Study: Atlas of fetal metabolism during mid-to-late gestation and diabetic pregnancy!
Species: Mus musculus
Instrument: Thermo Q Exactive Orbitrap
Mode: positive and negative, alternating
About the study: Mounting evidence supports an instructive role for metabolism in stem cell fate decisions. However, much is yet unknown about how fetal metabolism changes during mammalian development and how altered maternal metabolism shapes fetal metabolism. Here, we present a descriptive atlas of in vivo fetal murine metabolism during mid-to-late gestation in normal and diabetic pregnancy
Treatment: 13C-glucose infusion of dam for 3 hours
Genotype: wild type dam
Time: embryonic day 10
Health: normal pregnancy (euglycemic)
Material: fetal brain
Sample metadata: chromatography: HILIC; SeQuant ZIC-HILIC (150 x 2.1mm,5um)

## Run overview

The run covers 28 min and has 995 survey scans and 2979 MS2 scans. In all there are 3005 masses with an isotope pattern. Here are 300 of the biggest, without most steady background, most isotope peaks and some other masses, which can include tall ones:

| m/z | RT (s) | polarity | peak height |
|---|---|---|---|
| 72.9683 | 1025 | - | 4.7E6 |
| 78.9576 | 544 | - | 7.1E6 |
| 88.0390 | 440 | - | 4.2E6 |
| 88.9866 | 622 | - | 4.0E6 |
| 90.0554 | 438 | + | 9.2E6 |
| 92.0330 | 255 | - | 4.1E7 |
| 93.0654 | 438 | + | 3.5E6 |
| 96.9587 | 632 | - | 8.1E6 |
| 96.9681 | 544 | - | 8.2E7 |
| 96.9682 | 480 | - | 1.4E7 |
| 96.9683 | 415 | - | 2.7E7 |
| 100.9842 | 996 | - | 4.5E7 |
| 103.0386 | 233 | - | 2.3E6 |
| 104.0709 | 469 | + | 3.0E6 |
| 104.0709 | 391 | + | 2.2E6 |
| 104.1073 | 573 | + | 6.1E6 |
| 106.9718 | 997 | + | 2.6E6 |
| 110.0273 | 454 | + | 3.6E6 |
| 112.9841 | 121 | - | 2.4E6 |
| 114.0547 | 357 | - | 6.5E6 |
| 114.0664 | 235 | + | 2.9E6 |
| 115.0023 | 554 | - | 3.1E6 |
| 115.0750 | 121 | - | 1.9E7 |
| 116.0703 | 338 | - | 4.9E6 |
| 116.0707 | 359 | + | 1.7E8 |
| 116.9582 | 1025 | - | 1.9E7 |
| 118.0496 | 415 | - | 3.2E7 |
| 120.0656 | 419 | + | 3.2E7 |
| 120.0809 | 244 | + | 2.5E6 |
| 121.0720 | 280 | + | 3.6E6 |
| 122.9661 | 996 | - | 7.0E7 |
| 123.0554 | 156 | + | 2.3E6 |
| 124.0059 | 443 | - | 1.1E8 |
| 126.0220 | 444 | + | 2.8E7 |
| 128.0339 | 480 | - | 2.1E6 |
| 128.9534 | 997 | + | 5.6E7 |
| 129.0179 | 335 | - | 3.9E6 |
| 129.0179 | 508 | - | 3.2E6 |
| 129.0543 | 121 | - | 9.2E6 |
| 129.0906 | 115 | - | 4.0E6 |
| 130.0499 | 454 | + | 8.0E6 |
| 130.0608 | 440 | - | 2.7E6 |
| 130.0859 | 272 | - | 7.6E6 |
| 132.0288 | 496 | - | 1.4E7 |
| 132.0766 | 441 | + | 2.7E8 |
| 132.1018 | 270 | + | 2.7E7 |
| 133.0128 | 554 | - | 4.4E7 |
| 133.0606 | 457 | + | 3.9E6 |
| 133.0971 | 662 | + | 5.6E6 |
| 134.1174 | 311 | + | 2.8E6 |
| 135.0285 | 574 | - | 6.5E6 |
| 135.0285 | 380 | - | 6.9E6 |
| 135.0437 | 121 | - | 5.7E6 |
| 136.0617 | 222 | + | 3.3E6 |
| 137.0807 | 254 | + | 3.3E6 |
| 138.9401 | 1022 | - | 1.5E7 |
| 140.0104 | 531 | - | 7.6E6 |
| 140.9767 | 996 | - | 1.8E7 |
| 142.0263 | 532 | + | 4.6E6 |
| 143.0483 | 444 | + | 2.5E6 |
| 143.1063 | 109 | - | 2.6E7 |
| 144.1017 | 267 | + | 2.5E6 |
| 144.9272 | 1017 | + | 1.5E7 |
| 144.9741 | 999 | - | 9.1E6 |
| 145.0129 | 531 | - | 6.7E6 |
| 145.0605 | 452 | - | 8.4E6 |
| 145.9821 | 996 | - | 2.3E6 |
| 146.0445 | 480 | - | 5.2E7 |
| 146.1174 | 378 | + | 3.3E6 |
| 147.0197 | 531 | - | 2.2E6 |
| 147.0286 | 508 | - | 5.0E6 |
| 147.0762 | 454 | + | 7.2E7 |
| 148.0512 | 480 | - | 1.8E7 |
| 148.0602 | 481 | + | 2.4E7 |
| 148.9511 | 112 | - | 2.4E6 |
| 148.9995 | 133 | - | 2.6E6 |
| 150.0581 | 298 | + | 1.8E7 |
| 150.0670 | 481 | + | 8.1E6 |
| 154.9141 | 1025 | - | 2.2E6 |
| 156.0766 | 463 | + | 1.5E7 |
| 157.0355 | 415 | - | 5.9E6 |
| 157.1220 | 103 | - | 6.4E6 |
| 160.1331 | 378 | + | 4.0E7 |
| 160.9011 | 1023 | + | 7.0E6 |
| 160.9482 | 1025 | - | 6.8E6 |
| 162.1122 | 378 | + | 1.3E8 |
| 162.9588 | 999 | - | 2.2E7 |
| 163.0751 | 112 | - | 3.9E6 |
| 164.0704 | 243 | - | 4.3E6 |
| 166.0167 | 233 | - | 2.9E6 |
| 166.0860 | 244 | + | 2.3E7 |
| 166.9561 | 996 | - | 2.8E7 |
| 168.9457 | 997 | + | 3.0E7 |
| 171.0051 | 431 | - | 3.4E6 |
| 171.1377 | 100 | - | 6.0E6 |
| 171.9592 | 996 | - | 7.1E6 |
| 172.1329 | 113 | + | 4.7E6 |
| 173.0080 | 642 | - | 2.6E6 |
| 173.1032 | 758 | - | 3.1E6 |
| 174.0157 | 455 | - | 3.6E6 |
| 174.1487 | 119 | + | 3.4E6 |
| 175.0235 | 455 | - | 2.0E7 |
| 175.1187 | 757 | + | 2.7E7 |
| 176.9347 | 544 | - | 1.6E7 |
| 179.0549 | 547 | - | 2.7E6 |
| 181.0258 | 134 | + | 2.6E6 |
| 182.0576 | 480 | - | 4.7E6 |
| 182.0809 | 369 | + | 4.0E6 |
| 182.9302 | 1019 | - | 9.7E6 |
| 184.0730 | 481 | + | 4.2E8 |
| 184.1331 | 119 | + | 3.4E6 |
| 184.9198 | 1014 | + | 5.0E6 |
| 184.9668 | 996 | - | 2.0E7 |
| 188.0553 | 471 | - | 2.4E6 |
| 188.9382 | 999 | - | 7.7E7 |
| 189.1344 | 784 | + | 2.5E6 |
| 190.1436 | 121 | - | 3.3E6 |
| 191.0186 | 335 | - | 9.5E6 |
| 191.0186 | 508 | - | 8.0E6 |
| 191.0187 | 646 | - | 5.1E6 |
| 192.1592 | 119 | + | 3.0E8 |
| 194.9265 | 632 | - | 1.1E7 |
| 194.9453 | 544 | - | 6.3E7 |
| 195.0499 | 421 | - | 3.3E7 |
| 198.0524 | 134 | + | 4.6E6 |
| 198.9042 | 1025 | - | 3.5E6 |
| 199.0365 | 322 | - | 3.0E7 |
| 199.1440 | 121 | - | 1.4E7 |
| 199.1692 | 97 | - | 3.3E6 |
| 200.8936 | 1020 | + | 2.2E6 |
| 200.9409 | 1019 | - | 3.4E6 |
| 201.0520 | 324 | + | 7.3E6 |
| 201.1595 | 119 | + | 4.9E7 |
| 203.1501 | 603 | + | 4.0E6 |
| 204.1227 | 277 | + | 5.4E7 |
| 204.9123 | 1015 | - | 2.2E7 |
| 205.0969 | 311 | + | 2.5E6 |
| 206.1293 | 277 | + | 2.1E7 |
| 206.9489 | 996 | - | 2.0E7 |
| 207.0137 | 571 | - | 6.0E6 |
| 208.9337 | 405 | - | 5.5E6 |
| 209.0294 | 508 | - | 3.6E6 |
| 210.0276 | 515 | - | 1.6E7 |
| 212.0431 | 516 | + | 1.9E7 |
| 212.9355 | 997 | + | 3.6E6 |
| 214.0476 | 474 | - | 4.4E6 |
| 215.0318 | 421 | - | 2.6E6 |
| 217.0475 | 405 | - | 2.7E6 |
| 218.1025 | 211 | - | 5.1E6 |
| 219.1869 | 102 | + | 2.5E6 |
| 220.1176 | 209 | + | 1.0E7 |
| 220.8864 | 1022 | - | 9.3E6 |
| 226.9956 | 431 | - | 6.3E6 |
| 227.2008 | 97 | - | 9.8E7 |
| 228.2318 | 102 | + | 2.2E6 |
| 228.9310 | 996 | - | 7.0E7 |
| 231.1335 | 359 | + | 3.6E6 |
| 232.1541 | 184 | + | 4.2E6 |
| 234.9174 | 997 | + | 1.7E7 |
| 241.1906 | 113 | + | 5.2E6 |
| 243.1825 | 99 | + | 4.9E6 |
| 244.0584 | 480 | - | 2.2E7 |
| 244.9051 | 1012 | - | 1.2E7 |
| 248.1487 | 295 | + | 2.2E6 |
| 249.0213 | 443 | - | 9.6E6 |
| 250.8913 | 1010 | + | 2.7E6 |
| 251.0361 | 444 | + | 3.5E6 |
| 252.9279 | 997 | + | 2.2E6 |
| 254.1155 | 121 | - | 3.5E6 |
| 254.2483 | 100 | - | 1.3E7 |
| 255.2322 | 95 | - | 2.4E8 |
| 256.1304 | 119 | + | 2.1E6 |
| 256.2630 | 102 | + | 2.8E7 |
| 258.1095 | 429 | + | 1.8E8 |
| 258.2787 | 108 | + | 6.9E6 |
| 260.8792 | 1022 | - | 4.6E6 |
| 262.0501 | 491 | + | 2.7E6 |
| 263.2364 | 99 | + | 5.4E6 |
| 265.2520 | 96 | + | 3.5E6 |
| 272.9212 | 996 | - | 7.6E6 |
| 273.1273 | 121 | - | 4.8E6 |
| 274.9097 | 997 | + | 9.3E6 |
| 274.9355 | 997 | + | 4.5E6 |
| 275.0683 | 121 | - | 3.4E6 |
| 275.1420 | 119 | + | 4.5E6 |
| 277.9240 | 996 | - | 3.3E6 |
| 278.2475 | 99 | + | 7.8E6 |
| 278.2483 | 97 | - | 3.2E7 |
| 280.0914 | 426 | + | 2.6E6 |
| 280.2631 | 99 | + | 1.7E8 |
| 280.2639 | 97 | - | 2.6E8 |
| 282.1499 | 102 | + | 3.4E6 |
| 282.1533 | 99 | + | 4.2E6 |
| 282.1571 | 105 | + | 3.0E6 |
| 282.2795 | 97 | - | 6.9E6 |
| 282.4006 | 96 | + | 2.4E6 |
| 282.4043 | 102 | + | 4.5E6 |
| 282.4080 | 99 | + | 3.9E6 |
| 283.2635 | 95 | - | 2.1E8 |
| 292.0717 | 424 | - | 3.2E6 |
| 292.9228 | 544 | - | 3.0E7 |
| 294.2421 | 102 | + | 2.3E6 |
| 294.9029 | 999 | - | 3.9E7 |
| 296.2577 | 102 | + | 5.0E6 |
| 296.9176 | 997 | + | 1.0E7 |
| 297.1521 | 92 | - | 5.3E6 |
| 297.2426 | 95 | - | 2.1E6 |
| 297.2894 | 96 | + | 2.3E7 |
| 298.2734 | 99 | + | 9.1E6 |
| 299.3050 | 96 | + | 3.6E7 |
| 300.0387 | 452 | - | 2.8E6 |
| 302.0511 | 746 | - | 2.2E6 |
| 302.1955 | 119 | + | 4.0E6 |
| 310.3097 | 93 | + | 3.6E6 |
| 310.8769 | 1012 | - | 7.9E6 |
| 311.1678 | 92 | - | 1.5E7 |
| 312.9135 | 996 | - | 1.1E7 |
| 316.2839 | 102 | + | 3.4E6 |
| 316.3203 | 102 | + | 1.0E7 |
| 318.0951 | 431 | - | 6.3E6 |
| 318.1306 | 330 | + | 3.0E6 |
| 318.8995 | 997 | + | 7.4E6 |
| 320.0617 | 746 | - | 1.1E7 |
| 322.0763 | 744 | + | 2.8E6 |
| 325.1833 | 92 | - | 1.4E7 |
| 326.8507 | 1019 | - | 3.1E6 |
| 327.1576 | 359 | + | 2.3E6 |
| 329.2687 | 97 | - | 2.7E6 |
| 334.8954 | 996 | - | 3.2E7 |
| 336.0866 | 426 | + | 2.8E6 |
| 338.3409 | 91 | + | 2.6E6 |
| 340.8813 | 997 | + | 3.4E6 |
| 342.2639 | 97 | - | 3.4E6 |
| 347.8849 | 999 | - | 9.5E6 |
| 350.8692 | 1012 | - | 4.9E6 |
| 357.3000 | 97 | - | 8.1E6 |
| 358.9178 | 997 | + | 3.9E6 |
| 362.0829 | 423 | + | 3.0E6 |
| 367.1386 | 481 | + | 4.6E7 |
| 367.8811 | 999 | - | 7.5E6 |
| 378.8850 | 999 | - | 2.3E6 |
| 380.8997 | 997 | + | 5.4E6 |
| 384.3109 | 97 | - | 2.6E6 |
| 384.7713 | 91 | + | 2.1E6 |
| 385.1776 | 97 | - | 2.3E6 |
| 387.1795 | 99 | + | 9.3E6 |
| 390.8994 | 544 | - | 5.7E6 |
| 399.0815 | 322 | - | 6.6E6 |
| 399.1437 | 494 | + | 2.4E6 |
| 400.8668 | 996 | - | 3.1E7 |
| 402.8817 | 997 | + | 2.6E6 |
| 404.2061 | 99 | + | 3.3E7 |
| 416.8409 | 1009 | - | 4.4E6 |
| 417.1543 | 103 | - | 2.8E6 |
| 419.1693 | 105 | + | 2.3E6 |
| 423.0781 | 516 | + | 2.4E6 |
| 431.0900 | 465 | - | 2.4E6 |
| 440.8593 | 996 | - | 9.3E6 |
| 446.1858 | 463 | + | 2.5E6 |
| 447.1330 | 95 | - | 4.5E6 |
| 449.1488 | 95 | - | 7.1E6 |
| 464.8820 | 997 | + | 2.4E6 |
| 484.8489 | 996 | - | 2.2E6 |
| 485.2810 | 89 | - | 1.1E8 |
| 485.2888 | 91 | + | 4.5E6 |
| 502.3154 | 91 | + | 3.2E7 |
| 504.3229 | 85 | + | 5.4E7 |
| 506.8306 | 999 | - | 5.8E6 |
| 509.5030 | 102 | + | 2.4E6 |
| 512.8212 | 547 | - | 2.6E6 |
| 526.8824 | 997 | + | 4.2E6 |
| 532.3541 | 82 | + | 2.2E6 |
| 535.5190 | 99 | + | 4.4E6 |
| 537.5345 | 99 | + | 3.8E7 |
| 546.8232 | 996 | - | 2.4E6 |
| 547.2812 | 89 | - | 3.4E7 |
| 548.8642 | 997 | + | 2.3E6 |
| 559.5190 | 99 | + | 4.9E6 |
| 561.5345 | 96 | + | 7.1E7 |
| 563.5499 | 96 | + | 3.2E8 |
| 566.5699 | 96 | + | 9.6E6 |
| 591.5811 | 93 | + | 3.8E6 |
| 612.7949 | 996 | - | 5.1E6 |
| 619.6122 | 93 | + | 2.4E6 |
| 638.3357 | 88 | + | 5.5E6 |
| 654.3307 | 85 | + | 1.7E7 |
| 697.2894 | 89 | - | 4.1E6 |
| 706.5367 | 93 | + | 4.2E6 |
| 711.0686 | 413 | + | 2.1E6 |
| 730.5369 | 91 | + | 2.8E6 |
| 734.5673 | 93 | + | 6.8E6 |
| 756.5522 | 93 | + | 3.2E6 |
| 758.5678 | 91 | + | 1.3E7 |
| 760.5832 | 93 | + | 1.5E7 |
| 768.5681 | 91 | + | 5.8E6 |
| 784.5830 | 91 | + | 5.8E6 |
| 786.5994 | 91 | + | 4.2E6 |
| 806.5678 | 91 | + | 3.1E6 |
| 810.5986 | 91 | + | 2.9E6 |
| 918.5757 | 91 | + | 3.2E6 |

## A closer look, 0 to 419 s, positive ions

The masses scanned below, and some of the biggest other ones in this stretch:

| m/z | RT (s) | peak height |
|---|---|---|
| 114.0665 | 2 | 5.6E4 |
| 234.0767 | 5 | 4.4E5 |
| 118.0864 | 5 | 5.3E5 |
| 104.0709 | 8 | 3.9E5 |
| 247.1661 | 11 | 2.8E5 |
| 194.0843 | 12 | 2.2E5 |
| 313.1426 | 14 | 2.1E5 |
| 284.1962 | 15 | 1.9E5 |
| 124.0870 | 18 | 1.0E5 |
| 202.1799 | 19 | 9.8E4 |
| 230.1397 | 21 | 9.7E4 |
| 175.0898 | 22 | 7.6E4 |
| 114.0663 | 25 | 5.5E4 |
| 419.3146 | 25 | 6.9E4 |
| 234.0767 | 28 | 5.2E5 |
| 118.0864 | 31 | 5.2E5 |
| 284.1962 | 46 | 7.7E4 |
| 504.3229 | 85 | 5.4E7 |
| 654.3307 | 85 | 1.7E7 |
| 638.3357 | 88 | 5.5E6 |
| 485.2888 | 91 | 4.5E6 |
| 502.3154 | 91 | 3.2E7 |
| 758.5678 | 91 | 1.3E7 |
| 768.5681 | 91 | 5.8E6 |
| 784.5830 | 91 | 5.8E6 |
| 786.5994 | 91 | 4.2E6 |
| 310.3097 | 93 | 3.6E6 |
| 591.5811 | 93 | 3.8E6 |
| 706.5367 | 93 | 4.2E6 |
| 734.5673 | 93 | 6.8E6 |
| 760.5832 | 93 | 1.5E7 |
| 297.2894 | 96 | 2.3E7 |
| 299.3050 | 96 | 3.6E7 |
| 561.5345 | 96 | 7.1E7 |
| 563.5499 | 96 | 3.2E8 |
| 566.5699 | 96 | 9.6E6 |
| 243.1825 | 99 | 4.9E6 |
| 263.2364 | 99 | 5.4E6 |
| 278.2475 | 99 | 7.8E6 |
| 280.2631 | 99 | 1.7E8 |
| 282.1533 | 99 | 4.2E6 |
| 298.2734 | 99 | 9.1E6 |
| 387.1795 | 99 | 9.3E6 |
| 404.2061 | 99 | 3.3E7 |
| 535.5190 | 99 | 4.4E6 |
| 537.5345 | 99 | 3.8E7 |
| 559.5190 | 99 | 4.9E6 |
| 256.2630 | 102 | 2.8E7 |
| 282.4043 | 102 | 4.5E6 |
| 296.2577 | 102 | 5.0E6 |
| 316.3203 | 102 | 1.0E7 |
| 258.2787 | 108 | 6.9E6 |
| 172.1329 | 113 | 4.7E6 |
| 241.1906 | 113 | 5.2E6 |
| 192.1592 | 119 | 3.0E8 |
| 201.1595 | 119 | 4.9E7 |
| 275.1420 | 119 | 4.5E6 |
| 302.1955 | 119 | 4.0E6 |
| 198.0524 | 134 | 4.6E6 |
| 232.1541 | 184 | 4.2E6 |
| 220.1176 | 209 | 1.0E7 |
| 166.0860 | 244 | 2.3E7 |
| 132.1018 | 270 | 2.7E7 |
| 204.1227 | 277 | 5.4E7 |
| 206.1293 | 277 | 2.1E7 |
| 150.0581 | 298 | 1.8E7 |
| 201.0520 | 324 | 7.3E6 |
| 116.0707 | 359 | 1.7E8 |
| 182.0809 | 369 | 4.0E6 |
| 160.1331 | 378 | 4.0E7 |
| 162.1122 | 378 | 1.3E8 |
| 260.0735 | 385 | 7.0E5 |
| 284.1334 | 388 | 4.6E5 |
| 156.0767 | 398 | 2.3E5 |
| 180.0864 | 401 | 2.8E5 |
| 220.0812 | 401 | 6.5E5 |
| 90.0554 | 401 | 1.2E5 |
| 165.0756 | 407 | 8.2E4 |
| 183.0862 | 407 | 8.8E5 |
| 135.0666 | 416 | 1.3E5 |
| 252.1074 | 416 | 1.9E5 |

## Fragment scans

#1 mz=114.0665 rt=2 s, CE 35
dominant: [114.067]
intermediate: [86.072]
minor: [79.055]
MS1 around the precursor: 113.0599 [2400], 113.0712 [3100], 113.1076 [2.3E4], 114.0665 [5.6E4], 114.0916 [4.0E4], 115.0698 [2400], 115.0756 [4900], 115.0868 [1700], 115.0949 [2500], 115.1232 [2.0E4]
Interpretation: Likely formula C4H7N3O ([M+H]+, ion C4H8N3O+). Estimated probability 0.78.
Chance of each structure:
  Creatinine, CN1CC(=O)NC1=N as [M+H]+ (42%)
  Creatine, CN(CC(=O)O)C(=N)N as [M+H-H2O]+ (6%)
  something else (52%)
Annotated peaks:
  86.072 = C3H8N3+ loss of CO
  114.067 = C4H8N3O+ (precursor)

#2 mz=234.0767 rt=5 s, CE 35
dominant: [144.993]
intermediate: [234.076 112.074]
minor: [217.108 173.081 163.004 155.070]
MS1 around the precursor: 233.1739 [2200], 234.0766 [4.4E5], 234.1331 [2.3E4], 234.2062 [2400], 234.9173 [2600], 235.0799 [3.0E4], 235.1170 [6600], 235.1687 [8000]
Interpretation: [M+Na]+ of C7H17NO4S; best candidate, uncertain: C[N+](C)(CCO)CCCS(=O)(=O)[O-]. Estimated probability 0.58.
Chance of each structure for C7H17NO4S [M+Na]+:
  C[N+](C)(CCO)CCCS(=O)(=O)[O-] (58%)
  something else (42%)
Annotated peaks:
  112.074 = C4H11NNaO+ loss of C3H6O3S
  144.993 = C3H6NaO3S+ loss of C4H11NO
  163.004 = C3H8NaO4S+ loss of C4H9N
  234.076 = C7H17NNaO4S+ (precursor)

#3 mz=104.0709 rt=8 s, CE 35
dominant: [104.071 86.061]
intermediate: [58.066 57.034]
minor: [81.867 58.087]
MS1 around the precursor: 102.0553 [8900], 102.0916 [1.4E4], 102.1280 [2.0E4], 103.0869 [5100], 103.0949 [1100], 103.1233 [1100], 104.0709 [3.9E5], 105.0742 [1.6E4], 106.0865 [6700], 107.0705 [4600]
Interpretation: [M+H]+ of C4H9NO2; a weak lead is 3-aminoisobutanoic acid, CC(CN)C(=O)O or something close to it. Estimated probability 0.70.
Chance of each structure for C4H9NO2 [M+H]+:
  3-aminoisobutanoic acid, CC(CN)C(=O)O (40%)
  something else (60%)
Annotated peaks:
  57.034 = C3H5O+ loss of CH5NO
  58.066 = C3H8N+ loss of CH2O2
  86.061 = C4H8NO+ loss of H2O
  104.071 = C4H10NO2+ (precursor)

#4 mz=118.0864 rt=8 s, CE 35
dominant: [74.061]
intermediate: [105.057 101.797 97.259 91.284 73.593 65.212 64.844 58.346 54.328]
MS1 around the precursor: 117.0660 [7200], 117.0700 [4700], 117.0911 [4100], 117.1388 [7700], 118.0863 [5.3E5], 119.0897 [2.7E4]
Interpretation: Ion formula C5H12NO2+; adduct and structure open. A better scan would help confirm this. Much of the strong signal is not assigned to this ion.

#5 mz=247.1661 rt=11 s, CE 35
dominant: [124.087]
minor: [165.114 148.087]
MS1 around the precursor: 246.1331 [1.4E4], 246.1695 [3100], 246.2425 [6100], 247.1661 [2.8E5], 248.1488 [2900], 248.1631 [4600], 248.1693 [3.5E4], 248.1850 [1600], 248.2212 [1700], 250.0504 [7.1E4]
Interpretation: Best ion formula, uncertain: C12H19N6+. Estimated probability 0.74.
Annotated peaks:
  124.087 = C6H10N3+ loss of C6H9N3
  148.087 = C8H10N3+ loss of C4H9N3
  165.114 = C8H13N4+ loss of C4H6N2

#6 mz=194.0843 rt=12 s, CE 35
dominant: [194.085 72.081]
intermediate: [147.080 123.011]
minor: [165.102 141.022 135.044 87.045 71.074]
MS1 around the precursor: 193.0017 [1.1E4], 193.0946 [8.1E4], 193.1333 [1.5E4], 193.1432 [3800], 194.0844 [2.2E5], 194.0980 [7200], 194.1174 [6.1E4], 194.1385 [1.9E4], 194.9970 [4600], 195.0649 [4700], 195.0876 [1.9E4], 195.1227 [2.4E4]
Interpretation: Best ion formula, uncertain: C7H16NO3S+. Estimated probability 0.77.
Annotated peaks:
  72.081 = C4H10N+ loss of C3H6O3S
  87.045 = C4H7O2+ loss of C3H9NOS
  123.011 = C3H7O3S+ loss of C4H9N
  194.085 = C7H16NO3S+ (precursor)

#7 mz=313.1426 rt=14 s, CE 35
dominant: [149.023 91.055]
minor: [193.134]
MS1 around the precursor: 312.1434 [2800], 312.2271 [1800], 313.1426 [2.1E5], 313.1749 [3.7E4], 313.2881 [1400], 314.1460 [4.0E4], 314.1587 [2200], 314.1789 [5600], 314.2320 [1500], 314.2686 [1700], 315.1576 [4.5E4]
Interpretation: [M+H]+ of C19H20O4; probably Benzyl butyl phthalate, CCCCOC(=O)c1ccccc1C(=O)OCc1ccccc1 or a near isomer. Estimated probability 0.86. Class: Benzene and substituted derivatives.
Annotated peaks:
  91.055 = C7H7+
  149.023 = C8H5O3+ loss of C11H16O

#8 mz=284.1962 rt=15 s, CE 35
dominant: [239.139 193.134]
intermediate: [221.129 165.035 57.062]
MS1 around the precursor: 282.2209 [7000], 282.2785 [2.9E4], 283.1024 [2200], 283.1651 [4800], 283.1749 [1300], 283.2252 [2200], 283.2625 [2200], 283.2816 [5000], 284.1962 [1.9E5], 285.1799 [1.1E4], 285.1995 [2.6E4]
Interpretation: Best ion formula, uncertain: C14H26N3O3+. A better scan would help confirm this. Estimated probability 0.84.
Annotated peaks:
  193.134 = C11H17N2O+ loss of C3H9NO2
  221.129 = C12H17N2O2+
  239.139 = C12H19N2O3+ loss of C2H7N

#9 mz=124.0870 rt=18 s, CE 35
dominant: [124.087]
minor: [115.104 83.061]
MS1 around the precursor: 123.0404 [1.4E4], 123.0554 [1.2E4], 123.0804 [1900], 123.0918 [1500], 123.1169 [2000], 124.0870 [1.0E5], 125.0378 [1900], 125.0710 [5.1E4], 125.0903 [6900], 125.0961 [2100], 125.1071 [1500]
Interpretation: Ion formula C6H10N3+; adduct and structure open. A better scan would help confirm this. Estimated probability 0.98.
Annotated peaks:
  83.061 = C4H7N2+ loss of C2H3N
  124.087 = C6H10N3+ (precursor)

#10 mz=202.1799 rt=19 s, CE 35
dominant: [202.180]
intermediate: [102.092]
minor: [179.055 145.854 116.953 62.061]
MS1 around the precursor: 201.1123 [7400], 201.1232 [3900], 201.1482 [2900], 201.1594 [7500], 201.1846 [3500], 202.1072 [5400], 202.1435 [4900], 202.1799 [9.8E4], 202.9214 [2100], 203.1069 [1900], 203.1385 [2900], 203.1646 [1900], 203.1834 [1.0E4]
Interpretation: Likely 4-Hydroxy-1-(2-hydroxyethyl)-2,2,6,6-tetramethylpiperidine, CC1(C)CC(O)CC(C)(C)N1CCO (C11H23NO2, [M+H]+). Estimated probability 0.77.
Chance of each structure for C11H23NO2 [M+H]+:
  4-Hydroxy-1-(2-hydroxyethyl)-2,2,6,6-tetramethylpiperidine, CC1(C)CC(O)CC(C)(C)N1CCO (77%)
  something else (23%)
Annotated peaks:
  62.061 = C2H8NO+ loss of C9H16O
  102.092 = C5H12NO+ loss of C6H12O
  202.180 = C11H24NO2+ (precursor)

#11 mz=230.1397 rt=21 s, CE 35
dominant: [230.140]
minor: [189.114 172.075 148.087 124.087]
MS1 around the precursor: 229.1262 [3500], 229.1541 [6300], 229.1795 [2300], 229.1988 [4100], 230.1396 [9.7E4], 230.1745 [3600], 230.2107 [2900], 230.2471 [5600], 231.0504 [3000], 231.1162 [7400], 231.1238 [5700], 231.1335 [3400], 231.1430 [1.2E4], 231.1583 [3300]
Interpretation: Best ion formula, uncertain: C12H16N5+. Estimated probability 0.90.
Annotated peaks:
  124.087 = C6H10N3+ loss of C6H6N2
  148.087 = C8H10N3+ loss of C4H6N2
  172.075 = C9H8N4+•
  189.114 = C10H13N4+ loss of C2H3N
  230.140 = C12H16N5+ (precursor)

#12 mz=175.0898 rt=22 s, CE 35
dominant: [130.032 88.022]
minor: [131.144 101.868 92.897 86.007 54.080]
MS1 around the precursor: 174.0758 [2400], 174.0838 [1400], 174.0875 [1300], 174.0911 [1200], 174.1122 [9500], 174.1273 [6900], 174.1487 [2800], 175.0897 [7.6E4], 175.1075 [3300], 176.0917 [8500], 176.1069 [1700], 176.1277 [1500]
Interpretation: [M+H]+ of C7H14N2OS; best candidate, uncertain: N,N-dimethylmorpholine-4-carbothioamide, CN(C)C(=S)N1CCOCC1. Estimated probability 0.58.
Chance of each structure for C7H14N2OS [M+H]+:
  N,N-dimethylmorpholine-4-carbothioamide, CN(C)C(=S)N1CCOCC1 (58%)
  something else (42%)
Annotated peaks:
  86.007 = C3H4NS+ loss of C4H11NO
  88.022 = C3H6NS+ loss of C4H9NO
  130.032 = C5H8NOS+ loss of C2H7N

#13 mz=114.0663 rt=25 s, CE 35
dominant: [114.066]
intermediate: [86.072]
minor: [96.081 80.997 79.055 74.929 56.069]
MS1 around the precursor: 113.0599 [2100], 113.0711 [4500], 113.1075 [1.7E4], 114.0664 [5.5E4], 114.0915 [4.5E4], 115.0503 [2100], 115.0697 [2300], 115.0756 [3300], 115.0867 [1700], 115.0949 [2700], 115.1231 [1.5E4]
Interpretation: Best ion formula, uncertain: C4H8N3O+.

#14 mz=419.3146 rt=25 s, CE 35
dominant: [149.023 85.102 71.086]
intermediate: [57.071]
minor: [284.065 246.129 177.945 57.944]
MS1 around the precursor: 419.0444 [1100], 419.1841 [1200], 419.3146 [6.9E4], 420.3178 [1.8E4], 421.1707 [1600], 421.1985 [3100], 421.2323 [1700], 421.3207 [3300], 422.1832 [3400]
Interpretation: Likely formula C26H42O4 ([M+H]+, ion C26H43O4+). Estimated probability 0.97. Class: Benzene and substituted derivatives.
Annotated peaks:
  57.071 = C4H9+
  71.086 = C5H11+
  85.102 = C6H13+
  149.023 = C8H5O3+

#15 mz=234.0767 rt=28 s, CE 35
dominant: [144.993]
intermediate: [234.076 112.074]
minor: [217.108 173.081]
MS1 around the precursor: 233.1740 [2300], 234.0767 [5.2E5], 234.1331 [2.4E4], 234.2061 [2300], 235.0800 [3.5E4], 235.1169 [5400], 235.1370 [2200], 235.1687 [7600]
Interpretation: [M+Na]+ of C7H17NO4S; best candidate, uncertain: C[N+](C)(CCO)CCCS(=O)(=O)[O-]. Estimated probability 0.59. Class: Organic sulfonic acids and derivatives.
Chance of each structure for C7H17NO4S [M+Na]+:
  C[N+](C)(CCO)CCCS(=O)(=O)[O-] (59%)
  something else (41%)
Annotated peaks:
  112.074 = C4H11NNaO+ loss of C3H6O3S
  144.993 = C3H6NaO3S+ loss of C4H11NO
  234.076 = C7H17NNaO4S+ (precursor)

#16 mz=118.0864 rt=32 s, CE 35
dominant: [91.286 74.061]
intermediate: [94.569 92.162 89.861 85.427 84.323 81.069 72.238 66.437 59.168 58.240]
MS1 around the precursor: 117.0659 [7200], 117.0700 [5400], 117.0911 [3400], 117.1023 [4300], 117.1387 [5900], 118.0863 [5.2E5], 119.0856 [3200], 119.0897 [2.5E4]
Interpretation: Ion formula C5H12NO2+; adduct and structure open. Much of the strong signal is not assigned to this ion.

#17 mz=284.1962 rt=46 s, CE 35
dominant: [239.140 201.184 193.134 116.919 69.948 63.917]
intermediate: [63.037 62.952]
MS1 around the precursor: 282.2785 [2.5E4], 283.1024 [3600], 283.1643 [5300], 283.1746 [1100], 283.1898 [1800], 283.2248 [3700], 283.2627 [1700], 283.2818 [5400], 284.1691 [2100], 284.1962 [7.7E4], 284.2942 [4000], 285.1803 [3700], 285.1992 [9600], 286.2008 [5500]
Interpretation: Best ion formula, uncertain: C14H26N3O3+. A better scan would help confirm this. Estimated probability 0.84.
Annotated peaks:
  193.134 = C11H17N2O+ loss of C3H9NO2
  239.140 = C12H19N2O3+ loss of C2H7N

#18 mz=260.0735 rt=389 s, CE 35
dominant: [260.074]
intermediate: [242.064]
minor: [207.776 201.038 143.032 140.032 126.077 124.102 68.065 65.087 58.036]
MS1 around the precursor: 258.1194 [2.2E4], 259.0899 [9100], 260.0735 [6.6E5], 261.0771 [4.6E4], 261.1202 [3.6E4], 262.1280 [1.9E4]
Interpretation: Ion formula C8H15NNaO7+; adduct and structure open. Estimated probability 0.99.
Annotated peaks:
  140.032 = C4H7NNaO3+ loss of C4H8O4
  143.032 = C4H8NaO4+ loss of C4H7NO3
  201.038 = C6H10NaO6+ loss of C2H5NO
  242.064 = C8H13NNaO6+ loss of H2O
  260.074 = C8H15NNaO7+ (precursor)

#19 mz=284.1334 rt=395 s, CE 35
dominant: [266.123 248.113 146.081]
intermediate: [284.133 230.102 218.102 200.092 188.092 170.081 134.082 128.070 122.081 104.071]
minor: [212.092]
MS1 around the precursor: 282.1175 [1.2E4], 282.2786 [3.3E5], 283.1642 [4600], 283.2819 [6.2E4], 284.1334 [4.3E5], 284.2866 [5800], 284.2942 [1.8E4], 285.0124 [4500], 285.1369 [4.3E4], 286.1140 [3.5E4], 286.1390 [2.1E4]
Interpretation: [M+H]+ of C10H21NO8; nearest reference O=CC(NCC(O)C(O)CO)C(O)C(O)C(O)CO, or a close isomer.
Annotated peaks:
  104.071 = C4H10NO2+ loss of C6H12O6
  122.081 = C4H12NO3+ loss of C6H10O5
  128.070 = C6H10NO2+
  134.082 = C5H12NO3+ loss of C5H10O5
  146.081 = C6H12NO3+ loss of C4H10O5
  170.081 = C8H12NO3+
  188.092 = C8H14NO4+
  200.092 = C9H14NO4+
  212.092 = C10H14NO4+
  218.102 = C9H16NO5+
  230.102 = C10H16NO5+ loss of 3 H2O
  248.113 = C10H18NO6+ loss of 2 H2O
  266.123 = C10H20NO7+ loss of H2O
  284.133 = C10H22NO8+ (precursor)

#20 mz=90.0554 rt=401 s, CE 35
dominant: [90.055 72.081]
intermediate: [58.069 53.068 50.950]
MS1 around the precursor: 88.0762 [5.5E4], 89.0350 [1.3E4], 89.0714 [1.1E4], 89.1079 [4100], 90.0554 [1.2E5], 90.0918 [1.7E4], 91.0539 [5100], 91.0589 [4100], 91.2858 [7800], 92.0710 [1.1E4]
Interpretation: Ion formula C3H8NO2+; adduct and structure open. A better scan would help confirm this.

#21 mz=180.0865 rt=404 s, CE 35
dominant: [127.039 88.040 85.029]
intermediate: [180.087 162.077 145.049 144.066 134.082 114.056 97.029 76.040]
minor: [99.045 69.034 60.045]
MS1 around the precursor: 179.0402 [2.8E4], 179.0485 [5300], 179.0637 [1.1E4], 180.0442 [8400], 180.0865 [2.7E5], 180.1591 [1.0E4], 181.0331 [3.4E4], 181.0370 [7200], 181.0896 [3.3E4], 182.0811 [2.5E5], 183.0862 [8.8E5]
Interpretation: Likely formula C6H13NO5 ([M+H]+, ion C6H14NO5+). Estimated probability 0.99.
Chance of each structure for C6H13NO5 [M+H]+:
  2-(2,3,4-trihydroxybutylamino)acetic acid, O=C(O)CNCC(O)C(O)CO (42%)
  Tricine, O=C(O)CNC(CO)(CO)CO (22%)
  2-amino-3-(2,3-dihydroxypropoxy)propanoic acid, NC(COCC(O)CO)C(=O)O (5%)
  something else (31%)
Annotated peaks:
  60.045 = C2H6NO+ loss of C4H8O4
  69.034 = C4H5O+
  76.040 = C2H6NO2+ loss of C4H8O3
  85.029 = C4H5O2+
  88.040 = C3H6NO2+ loss of C3H8O3
  97.029 = C5H5O2+
  99.045 = C5H7O2+
  114.056 = C5H8NO2+
  127.039 = C6H7O3+ loss of 2 H2O + NH3
  134.082 = C5H12NO3+ loss of CH2O2
  144.066 = C6H10NO3+ loss of 2 H2O
  145.049 = C6H9O4+ loss of H2O + NH3
  162.077 = C6H12NO4+ loss of H2O
  180.087 = C6H14NO5+ (precursor)

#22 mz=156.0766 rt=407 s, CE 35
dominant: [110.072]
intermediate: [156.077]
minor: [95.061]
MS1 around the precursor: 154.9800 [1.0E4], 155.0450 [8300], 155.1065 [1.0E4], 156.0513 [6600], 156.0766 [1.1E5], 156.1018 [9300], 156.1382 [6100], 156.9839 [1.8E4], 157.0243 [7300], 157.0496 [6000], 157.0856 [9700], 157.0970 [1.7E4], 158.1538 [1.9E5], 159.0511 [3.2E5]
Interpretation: Likely formula C6H9N3O2 ([M+H]+, ion C6H10N3O2+). Estimated probability 0.84.
Chance of each structure for C6H9N3O2 [M+H]+:
  histidine, NC(Cc1c[nH]cn1)C(=O)O (48%)
  3-(1-Pyrazolyl)-alanine, NC(Cn1cccn1)C(=O)O (4%)
  Cc1ncc(N)n1CC(=O)O (in silico) (3%)
  something else (45%)
Annotated peaks:
  95.061 = C5H7N2+ loss of CH3NO2
  110.072 = C5H8N3+ loss of CH2O2
  156.077 = C6H10N3O2+ (precursor)

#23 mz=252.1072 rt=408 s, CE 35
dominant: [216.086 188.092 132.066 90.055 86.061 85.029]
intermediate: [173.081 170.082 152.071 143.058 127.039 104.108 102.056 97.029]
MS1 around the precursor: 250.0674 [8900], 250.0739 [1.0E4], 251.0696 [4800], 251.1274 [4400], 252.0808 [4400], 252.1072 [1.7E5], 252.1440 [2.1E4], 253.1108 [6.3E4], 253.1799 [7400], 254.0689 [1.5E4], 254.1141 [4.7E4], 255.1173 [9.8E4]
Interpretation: Precursor loses 2 H2O to 216.086, CH2O2 + H2O to 188.092, C6H10O5 to 90.055. Low-mass fragments fit 132.066 C5H10NO3+, 104.108 C5H14NO+, 102.056 C4H8NO2+, 97.029 C5H5O2+, 90.055 C3H8NO2+, 86.061 C4H8NO+, 85.029 C4H5O2+. Possible markers: 104.108 (choline).

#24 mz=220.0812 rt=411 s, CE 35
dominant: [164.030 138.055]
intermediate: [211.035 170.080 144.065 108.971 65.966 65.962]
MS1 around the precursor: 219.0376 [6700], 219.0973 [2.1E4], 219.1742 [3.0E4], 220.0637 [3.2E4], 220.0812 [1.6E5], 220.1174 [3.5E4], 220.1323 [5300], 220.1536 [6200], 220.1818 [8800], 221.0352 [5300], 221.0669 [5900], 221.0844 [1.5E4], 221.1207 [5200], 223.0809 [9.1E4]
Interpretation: Best ion formula, uncertain: C8H14NO6+. Much of the strong signal is not assigned to this ion.

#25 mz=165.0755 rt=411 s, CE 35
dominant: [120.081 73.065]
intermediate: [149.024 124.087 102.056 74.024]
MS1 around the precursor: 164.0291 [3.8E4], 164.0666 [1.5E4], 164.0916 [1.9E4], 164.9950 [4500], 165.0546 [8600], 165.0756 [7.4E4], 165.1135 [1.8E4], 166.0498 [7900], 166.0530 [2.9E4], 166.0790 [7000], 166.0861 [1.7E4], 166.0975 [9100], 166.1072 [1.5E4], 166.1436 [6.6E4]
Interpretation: Low-mass fragments fit 102.056 C4H8NO2+, 73.065 C4H9O+.

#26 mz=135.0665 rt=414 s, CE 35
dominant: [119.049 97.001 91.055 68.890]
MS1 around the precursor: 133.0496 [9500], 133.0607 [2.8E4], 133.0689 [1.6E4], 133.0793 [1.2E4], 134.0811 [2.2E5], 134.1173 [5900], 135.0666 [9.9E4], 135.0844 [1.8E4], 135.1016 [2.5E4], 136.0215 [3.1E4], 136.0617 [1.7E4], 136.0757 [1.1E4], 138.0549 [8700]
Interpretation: Best ion formula, uncertain: C6H7N4+. Much of the strong signal is not assigned to this ion.

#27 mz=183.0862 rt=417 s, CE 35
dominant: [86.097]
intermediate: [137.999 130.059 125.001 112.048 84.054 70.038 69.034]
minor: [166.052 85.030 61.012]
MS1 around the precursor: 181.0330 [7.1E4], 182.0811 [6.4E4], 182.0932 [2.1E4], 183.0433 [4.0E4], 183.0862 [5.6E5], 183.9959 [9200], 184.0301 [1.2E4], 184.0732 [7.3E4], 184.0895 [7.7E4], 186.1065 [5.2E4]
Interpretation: Low-mass fragments fit 69.034 C4H5O+.

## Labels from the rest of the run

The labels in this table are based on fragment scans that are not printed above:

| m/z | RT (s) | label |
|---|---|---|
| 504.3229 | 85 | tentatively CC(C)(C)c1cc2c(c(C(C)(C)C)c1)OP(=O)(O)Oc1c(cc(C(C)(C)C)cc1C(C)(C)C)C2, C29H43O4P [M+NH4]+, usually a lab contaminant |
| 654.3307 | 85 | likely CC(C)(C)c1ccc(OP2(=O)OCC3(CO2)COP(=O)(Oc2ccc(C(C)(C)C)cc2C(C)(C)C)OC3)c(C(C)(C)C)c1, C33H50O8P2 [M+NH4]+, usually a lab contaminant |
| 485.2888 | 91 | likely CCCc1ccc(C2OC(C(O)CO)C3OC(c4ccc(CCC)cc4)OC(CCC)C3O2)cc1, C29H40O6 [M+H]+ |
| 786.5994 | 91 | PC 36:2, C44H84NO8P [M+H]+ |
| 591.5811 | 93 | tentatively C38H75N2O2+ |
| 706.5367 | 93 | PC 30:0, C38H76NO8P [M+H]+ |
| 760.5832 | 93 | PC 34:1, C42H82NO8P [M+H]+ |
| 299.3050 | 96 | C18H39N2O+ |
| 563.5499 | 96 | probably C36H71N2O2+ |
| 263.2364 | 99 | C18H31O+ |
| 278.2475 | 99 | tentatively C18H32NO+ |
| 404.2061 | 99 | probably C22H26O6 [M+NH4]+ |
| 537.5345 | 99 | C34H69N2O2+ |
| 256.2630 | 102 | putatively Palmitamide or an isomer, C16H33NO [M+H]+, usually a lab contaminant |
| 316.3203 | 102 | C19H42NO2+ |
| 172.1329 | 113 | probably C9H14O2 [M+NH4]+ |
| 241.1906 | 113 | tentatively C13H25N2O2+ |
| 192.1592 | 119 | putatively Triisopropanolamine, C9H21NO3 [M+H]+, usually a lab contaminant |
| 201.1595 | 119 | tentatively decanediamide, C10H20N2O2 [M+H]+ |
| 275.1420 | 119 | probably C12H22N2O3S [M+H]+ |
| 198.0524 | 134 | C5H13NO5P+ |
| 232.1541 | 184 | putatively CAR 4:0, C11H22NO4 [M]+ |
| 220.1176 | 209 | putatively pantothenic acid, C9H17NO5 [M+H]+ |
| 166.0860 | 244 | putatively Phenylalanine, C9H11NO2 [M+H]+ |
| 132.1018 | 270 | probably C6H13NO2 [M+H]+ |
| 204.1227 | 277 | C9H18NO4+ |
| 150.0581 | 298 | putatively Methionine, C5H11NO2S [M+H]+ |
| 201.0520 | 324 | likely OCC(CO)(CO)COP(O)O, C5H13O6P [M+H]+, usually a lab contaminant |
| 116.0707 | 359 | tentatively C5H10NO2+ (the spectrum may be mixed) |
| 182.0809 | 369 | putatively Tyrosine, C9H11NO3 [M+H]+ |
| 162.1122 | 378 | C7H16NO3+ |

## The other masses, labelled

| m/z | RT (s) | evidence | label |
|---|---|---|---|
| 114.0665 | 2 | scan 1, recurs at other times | probably C4H7N3O [M+H]+ (perhaps background, or a peak's tail) |
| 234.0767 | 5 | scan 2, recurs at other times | tentatively C[N+](C)(CCO)CCCS(=O)(=O)[O-], C7H17NO4S [M+Na]+, usually a lab contaminant (perhaps background, or a peak's tail) |
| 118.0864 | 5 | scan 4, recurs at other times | probably C5H12NO2+ (the spectrum may be mixed) (perhaps background, or a peak's tail) |
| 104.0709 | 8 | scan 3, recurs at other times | tentatively 3-aminoisobutanoic acid or an isomer, C4H9NO2 [M+H]+ (perhaps background, or a peak's tail) |
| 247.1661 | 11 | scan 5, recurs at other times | tentatively C12H19N6+ (perhaps background, or a peak's tail) |
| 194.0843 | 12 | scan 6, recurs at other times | tentatively C7H16NO3S+ (perhaps background, or a peak's tail) |
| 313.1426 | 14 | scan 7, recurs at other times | likely Benzyl butyl phthalate or an isomer, C19H20O4 [M+H]+, usually a lab contaminant (perhaps background, or a peak's tail) |
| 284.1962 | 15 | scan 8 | tentatively C14H26N3O3+ |
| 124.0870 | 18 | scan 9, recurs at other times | probably C6H10N3+ (perhaps background, or a peak's tail) |
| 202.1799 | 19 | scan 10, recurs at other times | likely 4-Hydroxy-1-(2-hydroxyethyl)-2,2,6,6-tetramethylpiperidine, C11H23NO2 [M+H]+, usually a lab contaminant (perhaps background, or a peak's tail) |
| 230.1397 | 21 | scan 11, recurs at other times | tentatively C12H16N5+ (perhaps background, or a peak's tail) |
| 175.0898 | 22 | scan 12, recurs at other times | tentatively N,N-dimethylmorpholine-4-carbothioamide, C7H14N2OS [M+H]+ (perhaps background, or a peak's tail) |
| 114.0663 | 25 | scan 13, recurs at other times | tentatively C4H8N3O+ (perhaps background, or a peak's tail) |
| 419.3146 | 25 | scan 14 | probably C26H42O4 [M+H]+ |
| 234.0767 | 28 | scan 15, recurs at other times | tentatively C[N+](C)(CCO)CCCS(=O)(=O)[O-], C7H17NO4S [M+Na]+, usually a lab contaminant (perhaps background, or a peak's tail) |
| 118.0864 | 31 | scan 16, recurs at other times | probably C5H12NO2+ (the spectrum may be mixed) (perhaps background, or a peak's tail) |
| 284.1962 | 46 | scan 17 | tentatively C14H26N3O3+ |
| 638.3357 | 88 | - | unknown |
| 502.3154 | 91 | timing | probably [M+NH4]+ of the molecule that gives 485.2888 (C29H40O6) |
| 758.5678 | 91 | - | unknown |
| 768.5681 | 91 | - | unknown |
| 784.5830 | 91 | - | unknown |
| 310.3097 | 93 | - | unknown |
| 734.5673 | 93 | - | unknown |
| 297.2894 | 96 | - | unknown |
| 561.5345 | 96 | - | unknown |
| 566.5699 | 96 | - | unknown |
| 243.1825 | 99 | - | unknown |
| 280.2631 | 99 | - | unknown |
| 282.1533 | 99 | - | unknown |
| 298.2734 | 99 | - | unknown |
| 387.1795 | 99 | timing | probably [M+H]+ of the molecule that gives 404.2061 (C22H26O6) |
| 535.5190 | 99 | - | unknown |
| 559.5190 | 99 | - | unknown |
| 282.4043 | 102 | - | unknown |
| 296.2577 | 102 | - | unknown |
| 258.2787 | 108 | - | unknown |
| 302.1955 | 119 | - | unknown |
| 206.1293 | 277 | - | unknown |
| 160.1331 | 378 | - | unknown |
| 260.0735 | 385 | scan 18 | C8H15NNaO7+ |
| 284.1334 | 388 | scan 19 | tentatively O=CC(NCC(O)C(O)CO)C(O)C(O)C(O)CO or an isomer, C10H21NO8 [M+H]+ |
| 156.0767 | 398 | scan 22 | probably C6H9N3O2 [M+H]+ |
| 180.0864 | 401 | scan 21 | probably C6H13NO5 [M+H]+ |
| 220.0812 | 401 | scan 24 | tentatively C8H14NO6+ (the spectrum may be mixed) |
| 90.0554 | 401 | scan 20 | probably C3H8NO2+ |
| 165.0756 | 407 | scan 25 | unknown |
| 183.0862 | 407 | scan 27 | unknown |
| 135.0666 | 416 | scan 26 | tentatively C6H7N4+ (the spectrum may be mixed) |
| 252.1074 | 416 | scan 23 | unknown |

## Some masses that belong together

- At 91 s, 2 masses probably come from one molecule, likely CCCc1ccc(C2OC(C(O)CO)C3OC(c4ccc(CCC)cc4)OC(CCC)C3O2)cc1 (C29H40O6): 485.2888 [M+H]+ and 502.3154 [M+NH4]+.
- At 99 s, 2 masses probably come from one molecule, C22H26O6: 404.2061 [M+NH4]+ and 387.1795 [M+H]+.